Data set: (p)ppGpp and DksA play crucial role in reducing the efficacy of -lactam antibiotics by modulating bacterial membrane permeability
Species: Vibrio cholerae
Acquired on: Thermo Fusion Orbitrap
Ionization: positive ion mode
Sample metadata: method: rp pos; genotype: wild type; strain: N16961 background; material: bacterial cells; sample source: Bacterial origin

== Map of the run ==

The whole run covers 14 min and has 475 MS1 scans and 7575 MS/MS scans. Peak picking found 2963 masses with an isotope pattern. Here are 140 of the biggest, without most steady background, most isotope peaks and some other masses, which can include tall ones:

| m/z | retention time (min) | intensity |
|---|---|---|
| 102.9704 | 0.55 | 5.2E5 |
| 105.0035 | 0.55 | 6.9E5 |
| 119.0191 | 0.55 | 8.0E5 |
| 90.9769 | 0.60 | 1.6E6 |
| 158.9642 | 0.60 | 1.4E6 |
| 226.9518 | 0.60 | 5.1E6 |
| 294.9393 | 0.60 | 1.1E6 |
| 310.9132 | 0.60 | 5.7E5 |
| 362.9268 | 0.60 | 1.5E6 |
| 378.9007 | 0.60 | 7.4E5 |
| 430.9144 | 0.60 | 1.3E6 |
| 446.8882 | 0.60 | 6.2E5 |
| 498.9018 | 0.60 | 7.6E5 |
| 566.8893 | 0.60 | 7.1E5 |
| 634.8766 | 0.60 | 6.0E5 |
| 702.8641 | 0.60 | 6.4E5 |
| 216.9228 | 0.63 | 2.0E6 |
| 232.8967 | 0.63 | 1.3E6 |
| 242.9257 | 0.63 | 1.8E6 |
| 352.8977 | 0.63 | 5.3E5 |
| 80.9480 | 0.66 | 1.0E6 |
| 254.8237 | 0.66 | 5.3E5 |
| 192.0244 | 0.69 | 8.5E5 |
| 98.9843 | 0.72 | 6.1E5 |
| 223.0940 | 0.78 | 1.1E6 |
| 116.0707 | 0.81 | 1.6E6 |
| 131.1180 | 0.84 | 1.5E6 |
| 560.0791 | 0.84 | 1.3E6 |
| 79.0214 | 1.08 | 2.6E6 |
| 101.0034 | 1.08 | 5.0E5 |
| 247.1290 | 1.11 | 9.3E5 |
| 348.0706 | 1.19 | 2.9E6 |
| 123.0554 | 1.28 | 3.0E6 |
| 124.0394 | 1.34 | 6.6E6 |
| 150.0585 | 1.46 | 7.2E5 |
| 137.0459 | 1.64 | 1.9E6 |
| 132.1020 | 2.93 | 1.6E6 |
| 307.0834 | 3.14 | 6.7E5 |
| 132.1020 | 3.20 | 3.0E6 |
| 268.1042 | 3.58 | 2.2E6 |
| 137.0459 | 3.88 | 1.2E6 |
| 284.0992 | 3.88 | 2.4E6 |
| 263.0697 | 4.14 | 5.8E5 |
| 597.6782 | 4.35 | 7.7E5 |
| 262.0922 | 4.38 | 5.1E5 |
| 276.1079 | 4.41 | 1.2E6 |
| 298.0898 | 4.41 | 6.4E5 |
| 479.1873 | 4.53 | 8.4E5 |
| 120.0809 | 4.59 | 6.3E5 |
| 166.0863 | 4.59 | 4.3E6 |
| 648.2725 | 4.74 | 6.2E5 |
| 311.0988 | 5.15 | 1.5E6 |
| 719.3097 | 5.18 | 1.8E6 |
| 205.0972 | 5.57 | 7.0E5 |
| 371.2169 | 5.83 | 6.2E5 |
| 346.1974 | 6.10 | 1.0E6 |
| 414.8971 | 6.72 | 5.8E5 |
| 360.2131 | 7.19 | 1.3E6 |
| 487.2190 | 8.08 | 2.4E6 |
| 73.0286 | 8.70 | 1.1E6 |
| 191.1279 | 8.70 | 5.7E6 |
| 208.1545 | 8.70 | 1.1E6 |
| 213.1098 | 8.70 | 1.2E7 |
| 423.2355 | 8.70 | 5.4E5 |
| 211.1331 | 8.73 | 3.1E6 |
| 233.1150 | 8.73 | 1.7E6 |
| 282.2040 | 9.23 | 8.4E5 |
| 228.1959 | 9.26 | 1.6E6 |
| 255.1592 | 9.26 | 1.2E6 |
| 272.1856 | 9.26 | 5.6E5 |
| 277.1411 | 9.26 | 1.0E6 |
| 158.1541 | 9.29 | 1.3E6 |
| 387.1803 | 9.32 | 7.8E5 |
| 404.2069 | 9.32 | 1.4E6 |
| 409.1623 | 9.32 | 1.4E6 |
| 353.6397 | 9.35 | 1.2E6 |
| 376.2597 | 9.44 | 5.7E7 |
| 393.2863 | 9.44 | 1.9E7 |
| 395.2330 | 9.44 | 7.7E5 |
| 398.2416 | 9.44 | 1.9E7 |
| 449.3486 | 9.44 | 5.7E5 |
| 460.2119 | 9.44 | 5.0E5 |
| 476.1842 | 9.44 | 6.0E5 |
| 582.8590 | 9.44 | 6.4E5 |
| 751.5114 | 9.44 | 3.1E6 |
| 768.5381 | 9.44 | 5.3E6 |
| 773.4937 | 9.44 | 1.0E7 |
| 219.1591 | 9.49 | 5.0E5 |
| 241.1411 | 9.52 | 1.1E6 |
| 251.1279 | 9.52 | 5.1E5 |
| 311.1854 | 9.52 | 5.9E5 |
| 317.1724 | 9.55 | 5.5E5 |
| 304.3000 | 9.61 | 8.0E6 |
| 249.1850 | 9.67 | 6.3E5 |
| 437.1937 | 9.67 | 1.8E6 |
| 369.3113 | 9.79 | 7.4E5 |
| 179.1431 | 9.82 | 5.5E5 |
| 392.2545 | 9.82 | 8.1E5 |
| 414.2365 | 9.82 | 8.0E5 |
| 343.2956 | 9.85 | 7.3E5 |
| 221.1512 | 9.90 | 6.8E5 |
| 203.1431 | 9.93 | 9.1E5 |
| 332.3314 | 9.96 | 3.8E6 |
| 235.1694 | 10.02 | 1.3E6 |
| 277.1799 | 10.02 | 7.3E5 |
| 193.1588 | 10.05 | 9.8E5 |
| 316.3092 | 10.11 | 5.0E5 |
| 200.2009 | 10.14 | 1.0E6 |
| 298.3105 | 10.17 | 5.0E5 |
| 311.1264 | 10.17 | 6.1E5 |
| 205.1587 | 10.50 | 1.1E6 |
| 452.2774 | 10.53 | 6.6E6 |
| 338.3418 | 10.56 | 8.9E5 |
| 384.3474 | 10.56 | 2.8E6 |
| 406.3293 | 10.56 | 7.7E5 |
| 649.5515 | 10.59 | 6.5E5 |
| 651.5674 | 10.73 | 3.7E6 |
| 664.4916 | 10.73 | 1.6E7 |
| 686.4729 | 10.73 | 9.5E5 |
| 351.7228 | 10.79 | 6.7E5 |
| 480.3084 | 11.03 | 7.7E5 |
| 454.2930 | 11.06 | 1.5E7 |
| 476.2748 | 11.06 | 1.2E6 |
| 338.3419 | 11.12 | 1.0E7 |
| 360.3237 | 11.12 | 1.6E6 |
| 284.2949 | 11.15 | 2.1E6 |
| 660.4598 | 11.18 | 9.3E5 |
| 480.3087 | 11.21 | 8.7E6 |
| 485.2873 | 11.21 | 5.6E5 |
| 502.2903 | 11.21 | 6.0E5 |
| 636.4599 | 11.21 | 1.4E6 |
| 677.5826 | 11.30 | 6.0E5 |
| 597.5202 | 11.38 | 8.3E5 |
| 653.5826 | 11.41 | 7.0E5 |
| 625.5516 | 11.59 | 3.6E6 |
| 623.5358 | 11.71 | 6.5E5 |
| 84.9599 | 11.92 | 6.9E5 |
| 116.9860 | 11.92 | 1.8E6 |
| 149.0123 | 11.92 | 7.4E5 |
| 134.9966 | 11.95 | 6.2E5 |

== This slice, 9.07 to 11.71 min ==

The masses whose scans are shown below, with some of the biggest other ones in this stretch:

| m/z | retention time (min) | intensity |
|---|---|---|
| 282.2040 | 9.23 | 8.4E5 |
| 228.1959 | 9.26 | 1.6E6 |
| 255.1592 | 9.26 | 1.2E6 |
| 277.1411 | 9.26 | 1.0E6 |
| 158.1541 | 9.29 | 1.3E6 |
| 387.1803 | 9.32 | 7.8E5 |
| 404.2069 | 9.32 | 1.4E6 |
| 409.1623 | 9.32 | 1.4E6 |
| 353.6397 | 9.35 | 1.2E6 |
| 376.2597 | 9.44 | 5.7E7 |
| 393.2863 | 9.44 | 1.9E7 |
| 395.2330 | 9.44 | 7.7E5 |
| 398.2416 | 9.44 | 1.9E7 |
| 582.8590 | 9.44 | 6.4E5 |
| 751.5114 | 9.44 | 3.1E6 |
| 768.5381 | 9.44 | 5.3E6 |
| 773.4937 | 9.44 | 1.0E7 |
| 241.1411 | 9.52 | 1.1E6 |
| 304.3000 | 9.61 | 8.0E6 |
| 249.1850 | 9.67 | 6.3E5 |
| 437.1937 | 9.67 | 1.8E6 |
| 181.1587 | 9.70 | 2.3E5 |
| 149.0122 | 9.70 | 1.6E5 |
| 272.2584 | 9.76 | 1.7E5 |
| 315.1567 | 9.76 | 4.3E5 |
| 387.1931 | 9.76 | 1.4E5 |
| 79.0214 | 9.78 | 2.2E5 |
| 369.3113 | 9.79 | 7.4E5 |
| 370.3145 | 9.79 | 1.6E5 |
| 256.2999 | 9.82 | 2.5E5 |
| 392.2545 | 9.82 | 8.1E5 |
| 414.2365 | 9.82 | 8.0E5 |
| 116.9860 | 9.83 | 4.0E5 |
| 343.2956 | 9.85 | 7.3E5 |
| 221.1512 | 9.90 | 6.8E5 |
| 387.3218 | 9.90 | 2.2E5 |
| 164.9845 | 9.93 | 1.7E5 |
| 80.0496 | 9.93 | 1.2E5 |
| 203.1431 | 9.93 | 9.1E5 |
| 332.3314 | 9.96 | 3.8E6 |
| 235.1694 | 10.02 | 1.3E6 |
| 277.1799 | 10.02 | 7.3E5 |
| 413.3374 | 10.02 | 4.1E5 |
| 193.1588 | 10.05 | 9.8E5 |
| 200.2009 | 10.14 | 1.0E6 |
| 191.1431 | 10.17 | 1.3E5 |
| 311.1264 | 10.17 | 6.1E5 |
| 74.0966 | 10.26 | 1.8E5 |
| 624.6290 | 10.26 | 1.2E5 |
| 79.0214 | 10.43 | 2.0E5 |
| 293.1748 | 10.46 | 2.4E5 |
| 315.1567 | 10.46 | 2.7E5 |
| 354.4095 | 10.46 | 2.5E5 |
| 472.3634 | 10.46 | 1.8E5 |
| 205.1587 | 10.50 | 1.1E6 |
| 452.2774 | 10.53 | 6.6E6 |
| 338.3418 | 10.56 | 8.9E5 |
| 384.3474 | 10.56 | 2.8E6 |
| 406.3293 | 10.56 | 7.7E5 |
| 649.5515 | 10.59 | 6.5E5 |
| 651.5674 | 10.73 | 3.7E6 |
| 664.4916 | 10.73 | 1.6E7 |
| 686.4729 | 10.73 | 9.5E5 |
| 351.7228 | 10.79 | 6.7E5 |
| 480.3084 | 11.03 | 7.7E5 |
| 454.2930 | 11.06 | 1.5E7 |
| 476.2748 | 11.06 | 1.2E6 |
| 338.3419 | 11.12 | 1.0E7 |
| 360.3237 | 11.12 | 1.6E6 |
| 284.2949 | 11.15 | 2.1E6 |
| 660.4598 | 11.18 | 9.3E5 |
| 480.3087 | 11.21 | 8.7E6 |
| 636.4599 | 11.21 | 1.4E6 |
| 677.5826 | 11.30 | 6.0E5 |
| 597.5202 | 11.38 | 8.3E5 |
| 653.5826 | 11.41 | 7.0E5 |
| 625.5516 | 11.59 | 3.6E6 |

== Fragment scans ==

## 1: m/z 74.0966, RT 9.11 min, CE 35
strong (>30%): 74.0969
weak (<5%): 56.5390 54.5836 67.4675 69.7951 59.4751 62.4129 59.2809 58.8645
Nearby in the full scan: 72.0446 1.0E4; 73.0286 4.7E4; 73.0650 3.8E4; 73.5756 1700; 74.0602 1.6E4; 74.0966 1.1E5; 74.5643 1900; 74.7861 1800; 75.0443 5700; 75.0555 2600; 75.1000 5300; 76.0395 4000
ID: Best ion formula, uncertain: C4H12N+. A better scan would help confirm this.

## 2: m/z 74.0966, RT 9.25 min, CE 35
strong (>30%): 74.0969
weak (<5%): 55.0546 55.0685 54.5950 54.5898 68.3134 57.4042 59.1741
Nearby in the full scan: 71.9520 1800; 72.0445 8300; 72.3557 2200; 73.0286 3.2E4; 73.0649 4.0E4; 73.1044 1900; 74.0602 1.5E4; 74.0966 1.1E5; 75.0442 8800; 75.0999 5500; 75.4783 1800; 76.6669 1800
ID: Best ion formula, uncertain: C4H12N+. A better scan would help confirm this.

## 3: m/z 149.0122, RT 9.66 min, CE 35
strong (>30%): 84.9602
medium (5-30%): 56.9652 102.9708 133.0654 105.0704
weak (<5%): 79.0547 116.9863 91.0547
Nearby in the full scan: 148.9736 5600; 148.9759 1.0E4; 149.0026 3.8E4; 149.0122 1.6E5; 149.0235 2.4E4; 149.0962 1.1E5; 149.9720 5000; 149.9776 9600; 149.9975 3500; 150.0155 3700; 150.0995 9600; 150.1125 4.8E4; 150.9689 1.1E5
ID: Probably not a sample metabolite as such: calcium adduct ion, CaC3H9O4+. The spectrum may be mixed.

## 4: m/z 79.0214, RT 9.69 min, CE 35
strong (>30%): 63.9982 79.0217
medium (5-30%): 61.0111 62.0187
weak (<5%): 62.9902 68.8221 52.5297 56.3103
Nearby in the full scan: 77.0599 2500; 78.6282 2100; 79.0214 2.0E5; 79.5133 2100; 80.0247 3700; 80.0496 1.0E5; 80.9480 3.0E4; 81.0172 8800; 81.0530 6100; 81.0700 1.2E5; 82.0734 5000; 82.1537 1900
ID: [M+H]+ of C2H6OS: Dimethyl sulfoxide, C[S+](C)[O-].
Ranked candidates for C2H6OS [M+H]+: Dimethyl sulfoxide, C[S+](C)[O-]: 90% | none of these: 10%

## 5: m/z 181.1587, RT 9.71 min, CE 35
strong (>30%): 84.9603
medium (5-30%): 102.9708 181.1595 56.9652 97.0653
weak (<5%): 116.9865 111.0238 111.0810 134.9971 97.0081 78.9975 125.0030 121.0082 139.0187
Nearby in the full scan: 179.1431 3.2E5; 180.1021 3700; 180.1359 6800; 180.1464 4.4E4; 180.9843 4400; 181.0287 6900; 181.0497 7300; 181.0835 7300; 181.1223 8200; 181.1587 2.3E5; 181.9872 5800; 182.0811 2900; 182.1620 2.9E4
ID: Best ion formula, uncertain: C12H21O+. Possibly formed in the source. Some main peaks are unassigned, so the spectrum may be mixed.

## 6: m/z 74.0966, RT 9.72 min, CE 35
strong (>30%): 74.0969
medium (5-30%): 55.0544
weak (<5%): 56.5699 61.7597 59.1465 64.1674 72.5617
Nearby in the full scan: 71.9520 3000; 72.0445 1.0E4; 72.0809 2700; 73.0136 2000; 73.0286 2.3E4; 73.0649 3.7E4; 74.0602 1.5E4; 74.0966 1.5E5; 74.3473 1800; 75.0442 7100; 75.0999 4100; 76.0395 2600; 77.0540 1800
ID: Best ion formula, uncertain: C4H12N+. A better scan would help confirm this.

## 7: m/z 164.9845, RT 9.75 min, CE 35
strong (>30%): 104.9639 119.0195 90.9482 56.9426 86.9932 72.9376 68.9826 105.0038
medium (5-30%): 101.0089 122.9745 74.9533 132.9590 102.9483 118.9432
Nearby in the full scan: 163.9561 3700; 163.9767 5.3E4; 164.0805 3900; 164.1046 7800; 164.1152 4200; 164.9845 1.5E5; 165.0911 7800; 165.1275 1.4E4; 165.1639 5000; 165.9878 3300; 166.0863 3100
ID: Reads as inorganic or metal-containing ion.

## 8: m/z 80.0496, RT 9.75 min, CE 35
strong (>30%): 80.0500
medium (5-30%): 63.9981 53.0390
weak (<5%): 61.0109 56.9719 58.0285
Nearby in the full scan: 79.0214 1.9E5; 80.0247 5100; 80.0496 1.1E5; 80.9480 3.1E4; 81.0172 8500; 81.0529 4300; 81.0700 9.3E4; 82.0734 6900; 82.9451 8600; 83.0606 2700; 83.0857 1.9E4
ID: Best ion formula, uncertain: C5H6N+.

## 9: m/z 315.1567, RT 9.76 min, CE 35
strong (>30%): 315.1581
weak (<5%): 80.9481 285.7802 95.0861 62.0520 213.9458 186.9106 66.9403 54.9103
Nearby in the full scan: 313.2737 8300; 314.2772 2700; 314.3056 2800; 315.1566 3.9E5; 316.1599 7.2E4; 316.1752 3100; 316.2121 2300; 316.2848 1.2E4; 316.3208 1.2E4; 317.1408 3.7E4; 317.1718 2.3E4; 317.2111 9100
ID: Composition C17H24NaO4+; not identified further. Another ion of the same compound would help confirm this.

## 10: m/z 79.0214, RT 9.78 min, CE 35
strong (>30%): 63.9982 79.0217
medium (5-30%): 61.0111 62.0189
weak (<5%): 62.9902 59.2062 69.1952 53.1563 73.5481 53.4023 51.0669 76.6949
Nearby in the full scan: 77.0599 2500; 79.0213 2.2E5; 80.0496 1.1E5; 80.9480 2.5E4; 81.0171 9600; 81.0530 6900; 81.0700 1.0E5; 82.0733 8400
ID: Peaks explained: 62.9902 CH3OS+, 61.0111 C2H5S+. [M+H]+ of C2H6OS: Dimethyl sulfoxide, C[S+](C)[O-].
Ranked candidates for C2H6OS [M+H]+: Dimethyl sulfoxide, C[S+](C)[O-]: 90% | none of these: 10%

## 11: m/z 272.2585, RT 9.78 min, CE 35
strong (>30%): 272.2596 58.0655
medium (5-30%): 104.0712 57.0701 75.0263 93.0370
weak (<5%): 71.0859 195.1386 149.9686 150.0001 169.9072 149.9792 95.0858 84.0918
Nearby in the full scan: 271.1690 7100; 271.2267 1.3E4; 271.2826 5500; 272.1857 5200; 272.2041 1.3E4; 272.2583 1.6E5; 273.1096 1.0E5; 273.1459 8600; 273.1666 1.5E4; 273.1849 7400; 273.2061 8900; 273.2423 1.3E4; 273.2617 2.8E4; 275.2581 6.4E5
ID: Fragments: 104.0712 C4H10NO2+, 58.0655 C3H8N+, 57.0701 C4H9+. [M+H]+ of C16H33NO2; a weak lead is 2-(Dodecyldimethylammonio)acetate, CCCCCCCCCCCC[N+](C)(C)CC(=O)[O-] or something close to it.

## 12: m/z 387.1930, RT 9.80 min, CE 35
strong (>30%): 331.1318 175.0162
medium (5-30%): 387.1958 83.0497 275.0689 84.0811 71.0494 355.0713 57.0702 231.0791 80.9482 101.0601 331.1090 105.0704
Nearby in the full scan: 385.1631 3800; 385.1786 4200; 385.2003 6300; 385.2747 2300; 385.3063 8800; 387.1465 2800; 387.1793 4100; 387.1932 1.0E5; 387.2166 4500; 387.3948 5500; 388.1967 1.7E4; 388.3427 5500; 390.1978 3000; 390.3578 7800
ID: Peaks explained: 331.1318 C17H19N2O5+, 83.0497 C5H7O+. Best ion formula, uncertain: C21H27N2O5+.

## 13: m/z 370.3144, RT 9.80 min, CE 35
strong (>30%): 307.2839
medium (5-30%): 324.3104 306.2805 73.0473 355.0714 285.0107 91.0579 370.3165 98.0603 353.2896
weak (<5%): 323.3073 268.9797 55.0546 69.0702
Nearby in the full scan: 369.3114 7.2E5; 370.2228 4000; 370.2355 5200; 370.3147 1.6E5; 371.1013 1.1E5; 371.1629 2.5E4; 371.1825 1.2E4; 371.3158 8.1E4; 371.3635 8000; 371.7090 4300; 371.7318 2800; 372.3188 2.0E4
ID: Composition C21H41N2O3+; not identified further. What was isolated is the M+1 isotope of that ion.

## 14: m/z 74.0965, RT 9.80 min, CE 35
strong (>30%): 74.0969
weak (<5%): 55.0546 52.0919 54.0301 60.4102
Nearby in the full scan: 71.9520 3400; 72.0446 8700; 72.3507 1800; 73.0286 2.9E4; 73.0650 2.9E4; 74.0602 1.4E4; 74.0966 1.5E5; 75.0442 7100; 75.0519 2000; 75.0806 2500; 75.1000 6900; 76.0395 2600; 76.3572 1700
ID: Best ion formula, uncertain: C4H12N+. A better scan would help confirm this.

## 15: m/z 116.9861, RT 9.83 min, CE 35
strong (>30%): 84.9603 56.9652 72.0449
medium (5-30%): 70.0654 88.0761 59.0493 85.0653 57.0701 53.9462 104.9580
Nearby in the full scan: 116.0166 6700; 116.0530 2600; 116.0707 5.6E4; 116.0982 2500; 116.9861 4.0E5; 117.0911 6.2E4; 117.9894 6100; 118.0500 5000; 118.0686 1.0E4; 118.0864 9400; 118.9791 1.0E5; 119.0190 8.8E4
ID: Reads as inorganic or metal-containing ion. A better scan would help confirm this.

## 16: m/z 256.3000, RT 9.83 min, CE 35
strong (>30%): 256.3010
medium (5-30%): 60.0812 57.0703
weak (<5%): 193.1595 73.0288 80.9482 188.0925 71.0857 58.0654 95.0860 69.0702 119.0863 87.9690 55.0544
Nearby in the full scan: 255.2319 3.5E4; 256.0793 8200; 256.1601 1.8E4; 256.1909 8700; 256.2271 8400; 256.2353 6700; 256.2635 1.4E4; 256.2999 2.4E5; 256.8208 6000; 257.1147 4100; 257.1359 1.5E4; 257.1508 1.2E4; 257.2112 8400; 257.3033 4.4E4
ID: Fragments: 71.0857 C5H11+, 60.0812 C3H10N+, 58.0654 C3H8N+, 57.0703 C4H9+. Likely Trimethyltetradecylammonium, CCCCCCCCCCCCCC[N+](C)(C)C or a close isomer (C17H38N, [M]+). Class: Organonitrogen compounds.

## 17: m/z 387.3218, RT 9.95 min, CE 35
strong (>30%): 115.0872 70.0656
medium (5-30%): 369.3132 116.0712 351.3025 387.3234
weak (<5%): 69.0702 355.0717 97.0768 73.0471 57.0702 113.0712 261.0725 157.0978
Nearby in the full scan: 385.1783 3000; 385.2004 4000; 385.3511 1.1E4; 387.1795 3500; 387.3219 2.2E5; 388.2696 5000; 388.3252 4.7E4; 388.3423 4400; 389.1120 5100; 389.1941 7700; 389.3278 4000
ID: Fragments: 369.3132 C21H41N2O3+, 116.0712 C5H10NO2+, 115.0872 C5H11N2O+, 70.0656 C4H8N+. C21H42N2O4, [M+H]+: 3-hydroxyhexadecanoyl ornithine or an isomer (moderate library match). C(CCCCCCCCCCC)CC(O)CC(=O)NC(CCCN)C(=O)O Branching and double-bond position are not determined by this spectrum.

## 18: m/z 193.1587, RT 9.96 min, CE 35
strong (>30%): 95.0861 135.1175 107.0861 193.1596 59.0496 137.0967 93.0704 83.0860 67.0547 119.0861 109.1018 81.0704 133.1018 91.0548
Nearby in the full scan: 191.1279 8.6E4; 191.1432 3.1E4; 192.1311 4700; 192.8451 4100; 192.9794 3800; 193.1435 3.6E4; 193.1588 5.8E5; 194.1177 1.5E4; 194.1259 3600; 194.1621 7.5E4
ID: Assigned ions: 137.0967 C9H13O+, 135.1175 C10H15+, 107.0861 C8H11+, 95.0861 C7H11+, 93.0704 C7H9+, 59.0496 C3H7O+. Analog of b-Caryophyllene oxide (C=C1CCC2OC2(C)CCC2C1CC2(C)C); mass difference -28.0313, -C2H4. Formula C13H20O, [M+H]+. Treat the relationship as a lead only.

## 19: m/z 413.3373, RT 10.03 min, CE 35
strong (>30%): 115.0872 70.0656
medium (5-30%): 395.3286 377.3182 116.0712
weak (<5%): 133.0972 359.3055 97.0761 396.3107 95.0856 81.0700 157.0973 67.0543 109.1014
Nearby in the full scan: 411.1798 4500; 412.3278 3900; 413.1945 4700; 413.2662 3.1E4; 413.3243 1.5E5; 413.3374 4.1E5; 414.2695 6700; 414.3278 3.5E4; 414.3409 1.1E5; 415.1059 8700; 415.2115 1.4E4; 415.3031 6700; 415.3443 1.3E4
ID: Fragment formulas: 115.0872 C5H11N2O+, 70.0656 C4H8N+. Ion C23H45N2O4+, likely [M+H]+ of C23H44N2O4; structure open.

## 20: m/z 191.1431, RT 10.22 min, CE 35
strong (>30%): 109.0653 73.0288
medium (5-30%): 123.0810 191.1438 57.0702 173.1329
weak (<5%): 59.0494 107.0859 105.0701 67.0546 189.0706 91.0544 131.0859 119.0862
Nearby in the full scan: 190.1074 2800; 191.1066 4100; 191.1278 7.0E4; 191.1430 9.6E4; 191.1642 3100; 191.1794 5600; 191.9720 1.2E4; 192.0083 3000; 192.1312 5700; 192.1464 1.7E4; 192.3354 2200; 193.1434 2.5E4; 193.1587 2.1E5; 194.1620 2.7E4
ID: Peaks explained: 173.1329 C13H17+, 123.0810 C8H11O+, 109.0653 C7H9O+, 59.0494 C3H7O+, 57.0702 C4H9+. Composition C13H19O+; not identified further.

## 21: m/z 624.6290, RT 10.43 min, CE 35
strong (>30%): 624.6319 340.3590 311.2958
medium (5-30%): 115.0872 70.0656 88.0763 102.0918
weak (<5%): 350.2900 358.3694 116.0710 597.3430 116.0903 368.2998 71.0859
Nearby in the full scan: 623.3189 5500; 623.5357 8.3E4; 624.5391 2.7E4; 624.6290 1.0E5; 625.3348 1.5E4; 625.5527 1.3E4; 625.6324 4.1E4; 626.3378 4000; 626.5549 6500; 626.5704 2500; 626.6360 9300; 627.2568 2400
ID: Assigned product ions: 358.3694 C22H48NO2+, 340.3590 C22H46NO+, 311.2958 C20H39O2+. Composition C40H82NO3+; not identified further.

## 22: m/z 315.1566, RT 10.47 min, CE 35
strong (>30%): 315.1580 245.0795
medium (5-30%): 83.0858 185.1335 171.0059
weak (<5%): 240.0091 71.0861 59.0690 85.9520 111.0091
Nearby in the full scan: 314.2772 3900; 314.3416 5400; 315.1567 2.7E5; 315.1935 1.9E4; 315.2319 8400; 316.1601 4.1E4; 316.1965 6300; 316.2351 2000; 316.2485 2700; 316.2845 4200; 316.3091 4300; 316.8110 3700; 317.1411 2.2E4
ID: Fragments: 245.0795 C12H14NaO4+, 185.1335 C14H17+, 111.0091 C5H3O3+, 83.0858 C6H11+, 71.0861 C5H11+. Ion C17H24NaO4+, likely [M+Na]+ of C17H24O4; structure open. Class: Benzene and substituted derivatives.

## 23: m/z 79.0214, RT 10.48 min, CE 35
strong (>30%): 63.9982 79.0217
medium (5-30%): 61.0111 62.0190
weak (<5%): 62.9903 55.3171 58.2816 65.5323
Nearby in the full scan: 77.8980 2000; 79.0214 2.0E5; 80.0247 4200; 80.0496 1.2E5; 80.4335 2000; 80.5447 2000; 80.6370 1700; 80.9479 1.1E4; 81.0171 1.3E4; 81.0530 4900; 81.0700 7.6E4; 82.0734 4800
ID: Assigned ions: 62.9903 CH3OS+, 61.0111 C2H5S+. [M+H]+ of C2H6OS: Dimethyl sulfoxide, C[S+](C)[O-].
Ranked candidates for C2H6OS [M+H]+: Dimethyl sulfoxide, C[S+](C)[O-]: 90% | none of these: 10%

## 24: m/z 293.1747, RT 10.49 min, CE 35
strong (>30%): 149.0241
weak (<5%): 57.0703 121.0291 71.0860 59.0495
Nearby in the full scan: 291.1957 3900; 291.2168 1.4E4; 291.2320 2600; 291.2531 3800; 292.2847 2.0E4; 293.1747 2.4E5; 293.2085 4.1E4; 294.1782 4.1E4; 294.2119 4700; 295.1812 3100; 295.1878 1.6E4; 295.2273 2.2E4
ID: Elutes with scan 22, and the two masses fit one molecule, C17H24O4, as [M+Na]+ there and [M+H]+ here. That would make the ion C17H25O4+.
Ranked candidates for C17H24O4 [M+H]+: monoisononyl phthalate, CC(C)CCCCCCOC(=O)c1ccccc1C(=O)O: 18% | 2-nonoxycarbonylbenzoic acid, CCCCCCCCCOC(=O)c1ccccc1C(=O)O: 17% | none of these: 65%

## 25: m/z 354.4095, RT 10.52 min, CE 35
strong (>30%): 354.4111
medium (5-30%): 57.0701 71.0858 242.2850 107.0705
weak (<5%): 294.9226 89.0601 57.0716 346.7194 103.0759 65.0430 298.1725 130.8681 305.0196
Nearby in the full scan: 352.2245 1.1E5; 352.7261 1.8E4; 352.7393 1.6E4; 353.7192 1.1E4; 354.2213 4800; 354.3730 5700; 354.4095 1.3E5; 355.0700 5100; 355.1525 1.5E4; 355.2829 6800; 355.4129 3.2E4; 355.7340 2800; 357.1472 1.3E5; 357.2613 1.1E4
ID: Fragment formulas: 71.0858 C5H11+, 57.0701 C4H9+. Composition C24H52N+; not identified further.

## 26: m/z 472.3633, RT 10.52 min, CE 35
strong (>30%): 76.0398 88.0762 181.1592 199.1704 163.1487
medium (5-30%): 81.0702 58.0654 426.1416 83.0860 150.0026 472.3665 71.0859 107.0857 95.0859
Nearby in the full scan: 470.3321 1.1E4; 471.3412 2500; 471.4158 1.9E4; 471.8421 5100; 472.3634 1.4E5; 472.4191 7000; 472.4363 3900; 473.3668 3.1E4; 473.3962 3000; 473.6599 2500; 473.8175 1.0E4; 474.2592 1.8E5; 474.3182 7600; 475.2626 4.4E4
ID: Assigned product ions: 181.1592 C12H21O+, 88.0762 C4H10NO+, 76.0398 C2H6NO2+. Best ion formula, uncertain: C26H50NO6+.

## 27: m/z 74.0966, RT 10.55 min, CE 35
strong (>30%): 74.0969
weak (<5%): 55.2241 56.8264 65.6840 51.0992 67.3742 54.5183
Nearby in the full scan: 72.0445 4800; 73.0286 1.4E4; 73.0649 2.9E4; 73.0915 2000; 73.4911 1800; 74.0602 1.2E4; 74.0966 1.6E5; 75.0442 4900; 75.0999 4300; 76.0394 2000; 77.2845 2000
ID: Best ion formula, uncertain: C4H12N+. A better scan would help confirm this.

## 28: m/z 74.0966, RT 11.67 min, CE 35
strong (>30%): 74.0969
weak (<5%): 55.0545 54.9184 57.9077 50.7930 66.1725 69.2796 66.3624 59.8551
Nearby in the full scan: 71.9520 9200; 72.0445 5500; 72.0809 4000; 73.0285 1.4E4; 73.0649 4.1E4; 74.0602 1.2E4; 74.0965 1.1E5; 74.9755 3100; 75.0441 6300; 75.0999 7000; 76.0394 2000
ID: Best ion formula, uncertain: C4H12N+.

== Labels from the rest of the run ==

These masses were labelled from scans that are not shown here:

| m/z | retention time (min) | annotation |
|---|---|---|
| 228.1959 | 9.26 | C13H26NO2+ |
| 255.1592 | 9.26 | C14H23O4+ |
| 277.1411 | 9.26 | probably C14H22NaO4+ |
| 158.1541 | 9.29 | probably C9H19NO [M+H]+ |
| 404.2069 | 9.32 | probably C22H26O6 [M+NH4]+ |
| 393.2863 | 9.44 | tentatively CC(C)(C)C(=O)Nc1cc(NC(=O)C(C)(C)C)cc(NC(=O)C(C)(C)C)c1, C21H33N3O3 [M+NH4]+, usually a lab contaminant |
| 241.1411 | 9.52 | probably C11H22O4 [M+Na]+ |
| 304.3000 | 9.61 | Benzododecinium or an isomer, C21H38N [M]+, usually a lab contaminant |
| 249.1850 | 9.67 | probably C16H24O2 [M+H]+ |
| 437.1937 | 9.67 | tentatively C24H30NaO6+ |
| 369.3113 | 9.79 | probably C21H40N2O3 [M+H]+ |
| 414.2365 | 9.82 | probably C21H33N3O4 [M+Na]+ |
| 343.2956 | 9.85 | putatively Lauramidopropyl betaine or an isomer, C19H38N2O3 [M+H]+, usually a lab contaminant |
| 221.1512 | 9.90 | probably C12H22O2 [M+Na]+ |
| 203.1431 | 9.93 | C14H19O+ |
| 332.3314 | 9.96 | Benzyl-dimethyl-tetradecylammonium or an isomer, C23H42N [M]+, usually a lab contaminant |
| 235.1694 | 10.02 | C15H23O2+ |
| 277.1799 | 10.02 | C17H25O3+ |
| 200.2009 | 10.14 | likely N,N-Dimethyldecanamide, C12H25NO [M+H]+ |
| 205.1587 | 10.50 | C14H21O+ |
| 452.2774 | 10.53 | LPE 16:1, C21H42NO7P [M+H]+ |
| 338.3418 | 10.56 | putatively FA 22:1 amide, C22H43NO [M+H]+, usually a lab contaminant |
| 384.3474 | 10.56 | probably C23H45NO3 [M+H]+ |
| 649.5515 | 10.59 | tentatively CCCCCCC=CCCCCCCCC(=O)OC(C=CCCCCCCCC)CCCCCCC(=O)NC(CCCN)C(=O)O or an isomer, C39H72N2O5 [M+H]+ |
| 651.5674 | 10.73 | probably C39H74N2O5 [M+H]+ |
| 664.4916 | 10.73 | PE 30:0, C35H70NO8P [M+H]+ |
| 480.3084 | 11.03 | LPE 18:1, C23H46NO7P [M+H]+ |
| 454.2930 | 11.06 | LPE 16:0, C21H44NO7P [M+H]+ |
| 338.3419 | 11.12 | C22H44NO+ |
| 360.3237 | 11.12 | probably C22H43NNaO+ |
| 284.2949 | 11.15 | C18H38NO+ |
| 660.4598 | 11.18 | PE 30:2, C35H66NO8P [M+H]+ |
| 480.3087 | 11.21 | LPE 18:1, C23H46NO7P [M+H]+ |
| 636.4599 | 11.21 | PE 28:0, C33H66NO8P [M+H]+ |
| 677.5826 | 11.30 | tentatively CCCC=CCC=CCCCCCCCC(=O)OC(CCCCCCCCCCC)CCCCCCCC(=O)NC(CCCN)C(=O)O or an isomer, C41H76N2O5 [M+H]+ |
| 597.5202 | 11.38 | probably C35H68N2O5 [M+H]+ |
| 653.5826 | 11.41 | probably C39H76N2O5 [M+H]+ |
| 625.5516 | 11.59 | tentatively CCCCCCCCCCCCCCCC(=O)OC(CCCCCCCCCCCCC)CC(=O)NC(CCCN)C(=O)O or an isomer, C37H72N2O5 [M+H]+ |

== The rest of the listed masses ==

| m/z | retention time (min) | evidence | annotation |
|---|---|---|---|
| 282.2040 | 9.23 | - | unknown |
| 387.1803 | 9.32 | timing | probably [M+H]+ of the molecule that gives 404.2069 (C22H26O6) |
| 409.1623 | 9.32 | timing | probably [M+Na]+ of the molecule that gives 404.2069 (C22H26O6) |
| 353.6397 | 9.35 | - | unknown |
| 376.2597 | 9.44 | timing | probably [M+H]+ of the molecule that gives 393.2863 (C21H33N3O3), usually a lab contaminant |
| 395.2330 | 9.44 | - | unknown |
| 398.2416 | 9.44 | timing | probably [M+Na]+ of the molecule that gives 393.2863 (C21H33N3O3), usually a lab contaminant |
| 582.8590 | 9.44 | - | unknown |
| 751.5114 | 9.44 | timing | probably [2M+H]+ of the molecule that gives 393.2863 (C21H33N3O3), usually a lab contaminant |
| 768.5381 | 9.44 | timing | probably [2M+NH4]+ of the molecule that gives 393.2863 (C21H33N3O3), usually a lab contaminant |
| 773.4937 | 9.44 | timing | probably [2M+Na]+ of the molecule that gives 393.2863 (C21H33N3O3), usually a lab contaminant |
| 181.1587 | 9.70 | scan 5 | tentatively C12H21O+ (the spectrum may be mixed) |
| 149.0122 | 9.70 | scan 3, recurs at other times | probably a calcium adduct ion (perhaps background, or a peak's tail) |
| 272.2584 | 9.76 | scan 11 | tentatively 2-(Dodecyldimethylammonio)acetate or an isomer, C16H33NO2 [M+H]+, usually a lab contaminant |
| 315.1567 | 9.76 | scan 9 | probably C17H24NaO4+ |
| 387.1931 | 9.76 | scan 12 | tentatively C21H27N2O5+ |
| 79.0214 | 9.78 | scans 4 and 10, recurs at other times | Dimethyl sulfoxide, C2H6OS [M+H]+, usually a lab contaminant (perhaps background, or a peak's tail) |
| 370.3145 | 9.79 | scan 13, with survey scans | probably an isotope peak of 369.3113 |
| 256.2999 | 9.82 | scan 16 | likely Trimethyltetradecylammonium or an isomer, C17H38N [M]+, usually a lab contaminant |
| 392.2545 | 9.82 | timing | probably [M+H]+ of the molecule that gives 414.2365 (C21H33N3O4) |
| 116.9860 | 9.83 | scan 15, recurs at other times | probably an inorganic or metal-containing ion (perhaps background, or a peak's tail) |
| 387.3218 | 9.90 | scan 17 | tentatively 3-hydroxyhexadecanoyl ornithine or an isomer, C21H42N2O4 [M+H]+ |
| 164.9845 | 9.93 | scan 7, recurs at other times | probably an inorganic or metal-containing ion (perhaps background, or a peak's tail) |
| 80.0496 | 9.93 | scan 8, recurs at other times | tentatively C5H6N+ (perhaps background, or a peak's tail) |
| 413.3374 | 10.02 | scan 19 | probably C23H44N2O4 [M+H]+ |
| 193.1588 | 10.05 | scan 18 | probably C13H20O [M+H]+ |
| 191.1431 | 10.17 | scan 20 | C13H19O+ |
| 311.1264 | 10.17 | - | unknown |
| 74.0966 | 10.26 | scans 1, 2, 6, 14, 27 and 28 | tentatively C4H12N+ |
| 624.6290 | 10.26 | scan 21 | C40H82NO3+ |
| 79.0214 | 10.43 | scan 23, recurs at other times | Dimethyl sulfoxide, C2H6OS [M+H]+, usually a lab contaminant (perhaps background, or a peak's tail) |
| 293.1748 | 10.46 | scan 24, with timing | probably [M+H]+ of the molecule that gives 315.1567 (C17H24O4) |
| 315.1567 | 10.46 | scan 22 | probably C17H24O4 [M+Na]+ |
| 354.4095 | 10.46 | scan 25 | C24H52N+ |
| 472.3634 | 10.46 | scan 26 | tentatively C26H50NO6+ |
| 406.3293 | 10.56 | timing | probably [M+Na]+ of the molecule that gives 384.3474 (C23H45NO3) |
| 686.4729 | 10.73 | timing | probably [M+Na]+ of the molecule that gives 664.4916 (PE 30:0) |
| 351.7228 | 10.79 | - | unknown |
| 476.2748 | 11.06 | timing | probably [M+Na]+ of the molecule that gives 454.2930 (LPE 16:0) |

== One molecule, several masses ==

- At 9.32 min, 3 masses probably come from one molecule, C22H26O6: 404.2069 [M+NH4]+, 387.1803 [M+H]+ and 409.1623 [M+Na]+.
- At 9.44 min, 6 masses probably come from one molecule, tentatively CC(C)(C)C(=O)Nc1cc(NC(=O)C(C)(C)C)cc(NC(=O)C(C)(C)C)c1 (C21H33N3O3), usually a lab contaminant: 393.2863 [M+NH4]+, 376.2597 [M+H]+, 398.2416 [M+Na]+, 751.5114 [2M+H]+, 773.4937 [2M+Na]+ and 768.5381 [2M+NH4]+.
- At 9.82 min, 2 masses probably come from one molecule, C21H33N3O4: 414.2365 [M+Na]+ and 392.2545 [M+H]+.
- At 10.46 min, 2 masses probably come from one molecule, C17H24O4: 315.1567 [M+Na]+ and 293.1748 [M+H]+.
- At 10.56 min, 2 masses probably come from one molecule, C23H45NO3: 384.3474 [M+H]+ and 406.3293 [M+Na]+.
- At 10.73 min, 2 masses probably come from one molecule, PE 30:0 (C35H70NO8P): 664.4916 [M+H]+ and 686.4729 [M+Na]+.
- At 11.06 min, 2 masses probably come from one molecule, LPE 16:0 (C21H44NO7P): 454.2930 [M+H]+ and 476.2748 [M+Na]+.